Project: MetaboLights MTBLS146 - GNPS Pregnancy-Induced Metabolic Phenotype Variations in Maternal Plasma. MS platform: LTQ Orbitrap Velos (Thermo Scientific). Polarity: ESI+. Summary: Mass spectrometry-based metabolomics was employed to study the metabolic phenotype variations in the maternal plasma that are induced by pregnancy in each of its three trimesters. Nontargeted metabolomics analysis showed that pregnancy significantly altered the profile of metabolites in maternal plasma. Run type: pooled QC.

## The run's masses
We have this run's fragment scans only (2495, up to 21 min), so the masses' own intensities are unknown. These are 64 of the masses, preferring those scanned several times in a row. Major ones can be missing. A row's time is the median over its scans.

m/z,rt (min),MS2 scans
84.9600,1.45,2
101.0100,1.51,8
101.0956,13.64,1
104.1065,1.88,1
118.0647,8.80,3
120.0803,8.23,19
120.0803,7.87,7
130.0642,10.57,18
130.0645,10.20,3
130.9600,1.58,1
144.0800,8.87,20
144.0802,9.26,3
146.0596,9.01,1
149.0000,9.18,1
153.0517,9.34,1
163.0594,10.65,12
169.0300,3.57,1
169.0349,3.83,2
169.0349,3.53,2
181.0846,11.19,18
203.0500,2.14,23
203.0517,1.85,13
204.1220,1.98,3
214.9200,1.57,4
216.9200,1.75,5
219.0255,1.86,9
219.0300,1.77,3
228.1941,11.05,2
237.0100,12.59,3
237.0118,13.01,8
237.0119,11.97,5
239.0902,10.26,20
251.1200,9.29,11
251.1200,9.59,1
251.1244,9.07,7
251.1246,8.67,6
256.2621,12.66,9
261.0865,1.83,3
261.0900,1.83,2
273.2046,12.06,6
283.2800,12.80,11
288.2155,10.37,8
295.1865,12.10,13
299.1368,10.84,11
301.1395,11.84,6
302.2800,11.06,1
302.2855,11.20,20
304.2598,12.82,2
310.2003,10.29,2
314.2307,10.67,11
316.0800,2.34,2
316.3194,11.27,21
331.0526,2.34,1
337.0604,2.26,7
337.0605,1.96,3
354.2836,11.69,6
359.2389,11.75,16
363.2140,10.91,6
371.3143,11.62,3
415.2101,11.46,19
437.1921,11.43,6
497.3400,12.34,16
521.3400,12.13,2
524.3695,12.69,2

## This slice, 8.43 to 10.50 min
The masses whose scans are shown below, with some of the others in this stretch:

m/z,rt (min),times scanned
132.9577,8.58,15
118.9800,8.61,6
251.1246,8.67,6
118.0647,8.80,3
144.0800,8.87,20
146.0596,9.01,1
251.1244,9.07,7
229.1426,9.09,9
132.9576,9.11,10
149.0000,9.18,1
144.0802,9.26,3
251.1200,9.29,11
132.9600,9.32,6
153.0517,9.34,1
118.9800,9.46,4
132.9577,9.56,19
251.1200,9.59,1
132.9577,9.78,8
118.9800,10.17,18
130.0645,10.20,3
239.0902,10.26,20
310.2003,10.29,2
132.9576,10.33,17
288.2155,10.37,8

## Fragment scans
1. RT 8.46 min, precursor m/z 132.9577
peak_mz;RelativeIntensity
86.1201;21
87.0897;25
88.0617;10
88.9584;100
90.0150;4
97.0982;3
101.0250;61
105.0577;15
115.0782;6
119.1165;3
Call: Likely inorganic or metal-containing ion. A better scan would help confirm this.

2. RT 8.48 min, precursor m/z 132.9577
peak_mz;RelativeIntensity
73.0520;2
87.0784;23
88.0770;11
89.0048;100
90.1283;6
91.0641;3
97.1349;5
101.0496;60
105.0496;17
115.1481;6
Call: Likely inorganic or metal-containing ion. A better scan would help confirm this.

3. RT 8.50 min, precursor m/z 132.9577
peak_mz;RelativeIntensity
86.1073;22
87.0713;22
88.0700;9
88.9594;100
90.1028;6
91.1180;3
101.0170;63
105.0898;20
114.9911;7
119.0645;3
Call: Likely inorganic or metal-containing ion. A better scan would help confirm this.

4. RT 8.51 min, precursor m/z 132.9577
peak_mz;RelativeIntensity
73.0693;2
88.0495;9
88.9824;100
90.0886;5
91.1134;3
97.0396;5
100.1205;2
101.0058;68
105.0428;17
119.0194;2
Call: Likely inorganic or metal-containing ion. A better scan would help confirm this.

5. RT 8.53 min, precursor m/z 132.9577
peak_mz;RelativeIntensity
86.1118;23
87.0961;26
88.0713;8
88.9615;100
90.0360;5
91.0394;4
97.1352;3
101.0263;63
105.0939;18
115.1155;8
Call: Likely inorganic or metal-containing ion. A better scan would help confirm this.

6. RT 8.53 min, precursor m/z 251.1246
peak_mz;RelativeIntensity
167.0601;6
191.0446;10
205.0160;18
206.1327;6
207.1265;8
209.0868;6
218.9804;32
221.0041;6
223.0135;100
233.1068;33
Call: Tentative composition C12H20NaO4+. This ion alone may not settle the call. Much of the strong signal is not assigned to this ion.

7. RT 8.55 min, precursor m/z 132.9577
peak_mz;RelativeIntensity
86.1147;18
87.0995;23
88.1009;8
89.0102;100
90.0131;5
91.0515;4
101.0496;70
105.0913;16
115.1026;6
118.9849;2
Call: Likely inorganic or metal-containing ion. A better scan would help confirm this.

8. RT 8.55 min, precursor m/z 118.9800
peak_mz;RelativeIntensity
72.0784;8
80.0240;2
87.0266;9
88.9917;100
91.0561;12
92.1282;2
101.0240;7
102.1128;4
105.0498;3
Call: Likely inorganic or metal-containing ion. A better scan would help confirm this.

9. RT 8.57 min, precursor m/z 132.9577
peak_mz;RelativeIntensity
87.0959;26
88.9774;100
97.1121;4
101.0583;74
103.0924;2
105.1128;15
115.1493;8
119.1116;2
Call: Likely inorganic or metal-containing ion. A better scan would help confirm this.

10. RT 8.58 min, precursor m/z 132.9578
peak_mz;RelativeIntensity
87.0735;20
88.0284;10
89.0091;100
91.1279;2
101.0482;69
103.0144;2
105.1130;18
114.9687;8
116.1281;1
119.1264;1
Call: Likely inorganic or metal-containing ion. A better scan would help confirm this.

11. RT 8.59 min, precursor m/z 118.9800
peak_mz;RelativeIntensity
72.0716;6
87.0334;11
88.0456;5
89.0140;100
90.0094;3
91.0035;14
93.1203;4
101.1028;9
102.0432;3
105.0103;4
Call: Likely inorganic or metal-containing ion. A better scan would help confirm this.

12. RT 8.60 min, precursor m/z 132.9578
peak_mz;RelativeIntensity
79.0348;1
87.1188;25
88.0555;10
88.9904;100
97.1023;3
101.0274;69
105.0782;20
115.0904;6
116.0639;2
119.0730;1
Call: Likely inorganic or metal-containing ion. A better scan would help confirm this.

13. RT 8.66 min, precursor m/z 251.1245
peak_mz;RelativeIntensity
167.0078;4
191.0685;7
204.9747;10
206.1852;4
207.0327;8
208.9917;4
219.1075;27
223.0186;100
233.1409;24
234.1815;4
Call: Tentative composition C12H20NaO4+. This ion alone may not settle the call. Much of the strong signal is not assigned to this ion.

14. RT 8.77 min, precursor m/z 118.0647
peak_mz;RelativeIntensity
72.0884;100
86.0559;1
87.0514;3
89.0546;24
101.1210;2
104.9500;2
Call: Tentative composition C8H8N+. A better scan would help confirm this. Much of the strong signal is not assigned to this ion.

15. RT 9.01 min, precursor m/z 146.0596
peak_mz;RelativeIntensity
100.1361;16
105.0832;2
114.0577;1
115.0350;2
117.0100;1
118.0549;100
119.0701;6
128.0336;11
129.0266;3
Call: Tentative composition C9H8NO+. A better scan would help confirm this. Much of the strong signal is not assigned to this ion.

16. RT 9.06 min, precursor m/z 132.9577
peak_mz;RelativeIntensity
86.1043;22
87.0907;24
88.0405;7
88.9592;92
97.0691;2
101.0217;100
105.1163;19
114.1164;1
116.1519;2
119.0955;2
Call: Likely inorganic or metal-containing ion. A better scan would help confirm this.

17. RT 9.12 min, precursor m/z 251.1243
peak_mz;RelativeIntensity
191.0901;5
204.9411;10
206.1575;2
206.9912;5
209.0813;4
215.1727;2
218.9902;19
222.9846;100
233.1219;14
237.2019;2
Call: Tentative composition C12H20NaO4+. This ion alone may not settle the call. Much of the strong signal is not assigned to this ion.

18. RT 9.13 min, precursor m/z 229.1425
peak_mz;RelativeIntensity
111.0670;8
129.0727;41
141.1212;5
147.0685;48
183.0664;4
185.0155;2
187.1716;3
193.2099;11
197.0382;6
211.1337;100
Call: Tentative composition C12H21O4+. A better scan would help confirm this.
Annotated peaks: m/z 211.1337 C12H19O3+ (loss of H2O)

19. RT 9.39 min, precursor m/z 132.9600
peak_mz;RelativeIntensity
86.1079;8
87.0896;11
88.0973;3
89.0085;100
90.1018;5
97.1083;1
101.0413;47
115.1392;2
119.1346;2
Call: Likely inorganic or metal-containing ion. A better scan would help confirm this.

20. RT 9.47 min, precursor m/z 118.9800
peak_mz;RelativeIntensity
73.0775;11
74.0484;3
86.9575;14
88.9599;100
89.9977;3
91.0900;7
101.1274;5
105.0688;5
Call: Likely inorganic or metal-containing ion. A better scan would help confirm this.

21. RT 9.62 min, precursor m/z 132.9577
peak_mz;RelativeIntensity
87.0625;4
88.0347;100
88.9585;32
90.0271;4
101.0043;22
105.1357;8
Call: Likely inorganic or metal-containing ion. A better scan would help confirm this.

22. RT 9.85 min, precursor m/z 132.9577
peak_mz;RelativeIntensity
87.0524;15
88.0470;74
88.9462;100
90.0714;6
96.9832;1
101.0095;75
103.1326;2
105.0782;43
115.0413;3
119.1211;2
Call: Likely inorganic or metal-containing ion. A better scan would help confirm this.

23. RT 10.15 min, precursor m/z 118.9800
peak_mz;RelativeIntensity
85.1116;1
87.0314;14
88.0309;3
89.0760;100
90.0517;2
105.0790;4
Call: Likely inorganic or metal-containing ion. A better scan would help confirm this.

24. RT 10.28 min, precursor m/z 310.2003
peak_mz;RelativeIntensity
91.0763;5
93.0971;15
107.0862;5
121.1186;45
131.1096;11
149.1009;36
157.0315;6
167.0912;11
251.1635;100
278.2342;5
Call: Tentative composition C15H29NNaO4+. This ion alone may not settle the call.
Annotated peaks: m/z 91.0763 C4H11O2+; m/z 107.0862 C8H11+

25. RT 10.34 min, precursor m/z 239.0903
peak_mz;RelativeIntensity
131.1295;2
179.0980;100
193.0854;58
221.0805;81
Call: Tentative composition C12H15O5+.
Annotated peaks: m/z 193.0854 C11H13O3+ (loss of CH2O2); m/z 221.0805 C12H13O4+ (loss of H2O)
Candidates for C12H14O5 [M+H]+, with the chance of each: 4-(2,4-dimethoxyphenyl)-4-oxobutanoic acid, COc1ccc(C(=O)CCC(=O)O)c(OC)c1 0.18; 4-(2,5-dimethoxyphenyl)-4-oxobutanoic acid, COc1ccc(OC)c(C(=O)CCC(=O)O)c1 0.03; not listed 0.79

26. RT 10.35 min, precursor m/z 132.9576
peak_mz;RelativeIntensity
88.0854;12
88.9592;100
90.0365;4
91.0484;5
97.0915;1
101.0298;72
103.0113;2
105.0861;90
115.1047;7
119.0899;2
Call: Likely inorganic or metal-containing ion. A better scan would help confirm this.

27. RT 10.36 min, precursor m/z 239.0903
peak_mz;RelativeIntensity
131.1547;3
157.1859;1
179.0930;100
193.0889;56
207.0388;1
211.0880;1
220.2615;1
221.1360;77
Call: Tentative composition C12H15O5+. A better scan would help confirm this. Much of the strong signal is not assigned to this ion.

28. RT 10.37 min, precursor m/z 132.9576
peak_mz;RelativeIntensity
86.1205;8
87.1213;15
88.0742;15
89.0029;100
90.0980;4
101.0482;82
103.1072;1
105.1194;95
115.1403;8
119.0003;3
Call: Likely inorganic or metal-containing ion. A better scan would help confirm this.

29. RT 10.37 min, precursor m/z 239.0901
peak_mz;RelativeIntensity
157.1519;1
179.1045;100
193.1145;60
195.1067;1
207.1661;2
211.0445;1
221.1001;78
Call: Tentative composition C12H15O5+. A better scan would help confirm this. Much of the strong signal is not assigned to this ion.

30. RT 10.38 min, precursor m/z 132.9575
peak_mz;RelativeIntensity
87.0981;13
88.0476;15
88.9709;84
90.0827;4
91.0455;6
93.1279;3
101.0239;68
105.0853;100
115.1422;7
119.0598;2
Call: Likely inorganic or metal-containing ion. A better scan would help confirm this.

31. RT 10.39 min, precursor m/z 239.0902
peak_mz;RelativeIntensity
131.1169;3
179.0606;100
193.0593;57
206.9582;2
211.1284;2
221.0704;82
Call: Tentative composition C12H15O5+. A better scan would help confirm this. Much of the strong signal is not assigned to this ion.

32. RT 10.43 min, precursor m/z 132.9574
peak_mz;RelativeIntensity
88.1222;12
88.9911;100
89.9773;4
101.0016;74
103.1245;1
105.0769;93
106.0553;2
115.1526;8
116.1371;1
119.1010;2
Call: Likely inorganic or metal-containing ion. A better scan would help confirm this.

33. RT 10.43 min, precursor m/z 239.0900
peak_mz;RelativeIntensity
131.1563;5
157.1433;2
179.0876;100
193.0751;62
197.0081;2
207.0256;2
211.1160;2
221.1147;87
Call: Tentative composition C12H15O5+. A better scan would help confirm this. Much of the strong signal is not assigned to this ion.

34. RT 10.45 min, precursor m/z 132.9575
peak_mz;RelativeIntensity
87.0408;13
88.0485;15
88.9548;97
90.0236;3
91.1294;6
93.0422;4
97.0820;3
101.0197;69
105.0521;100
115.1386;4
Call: Likely inorganic or metal-containing ion. A better scan would help confirm this.

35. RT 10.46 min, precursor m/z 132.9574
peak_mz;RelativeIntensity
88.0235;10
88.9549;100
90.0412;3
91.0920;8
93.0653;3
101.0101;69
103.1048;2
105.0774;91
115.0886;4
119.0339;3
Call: Likely inorganic or metal-containing ion. A better scan would help confirm this.

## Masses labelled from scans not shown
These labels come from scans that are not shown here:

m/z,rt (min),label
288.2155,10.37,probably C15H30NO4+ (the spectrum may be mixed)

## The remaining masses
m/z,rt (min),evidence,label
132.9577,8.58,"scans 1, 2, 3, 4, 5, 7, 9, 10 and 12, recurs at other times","probably an inorganic or metal-containing ion (perhaps background, or a peak's tail)"
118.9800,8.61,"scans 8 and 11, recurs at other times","probably an inorganic or metal-containing ion (perhaps background, or a peak's tail)"
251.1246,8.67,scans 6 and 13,tentatively C12H20NaO4+ (the spectrum may be mixed)
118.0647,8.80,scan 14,tentatively C8H8N+ (the spectrum may be mixed)
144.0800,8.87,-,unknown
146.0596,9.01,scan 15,tentatively C9H8NO+ (the spectrum may be mixed)
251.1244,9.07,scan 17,tentatively C12H20NaO4+ (the spectrum may be mixed)
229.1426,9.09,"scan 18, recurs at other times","tentatively C12H21O4+ (perhaps background, or a peak's tail)"
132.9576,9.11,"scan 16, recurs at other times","probably an inorganic or metal-containing ion (perhaps background, or a peak's tail)"
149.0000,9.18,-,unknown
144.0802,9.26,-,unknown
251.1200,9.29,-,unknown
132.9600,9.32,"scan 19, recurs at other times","probably an inorganic or metal-containing ion (perhaps background, or a peak's tail)"
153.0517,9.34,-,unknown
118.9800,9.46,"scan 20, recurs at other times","probably an inorganic or metal-containing ion (perhaps background, or a peak's tail)"
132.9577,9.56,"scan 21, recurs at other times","probably an inorganic or metal-containing ion (perhaps background, or a peak's tail)"
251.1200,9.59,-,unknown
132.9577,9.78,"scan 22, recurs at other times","probably an inorganic or metal-containing ion (perhaps background, or a peak's tail)"
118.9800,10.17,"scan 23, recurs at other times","probably an inorganic or metal-containing ion (perhaps background, or a peak's tail)"
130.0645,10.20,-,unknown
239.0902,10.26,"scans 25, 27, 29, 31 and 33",tentatively C12H15O5+
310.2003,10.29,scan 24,tentatively C15H29NNaO4+
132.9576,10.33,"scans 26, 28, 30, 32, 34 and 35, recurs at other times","probably an inorganic or metal-containing ion (perhaps background, or a peak's tail)"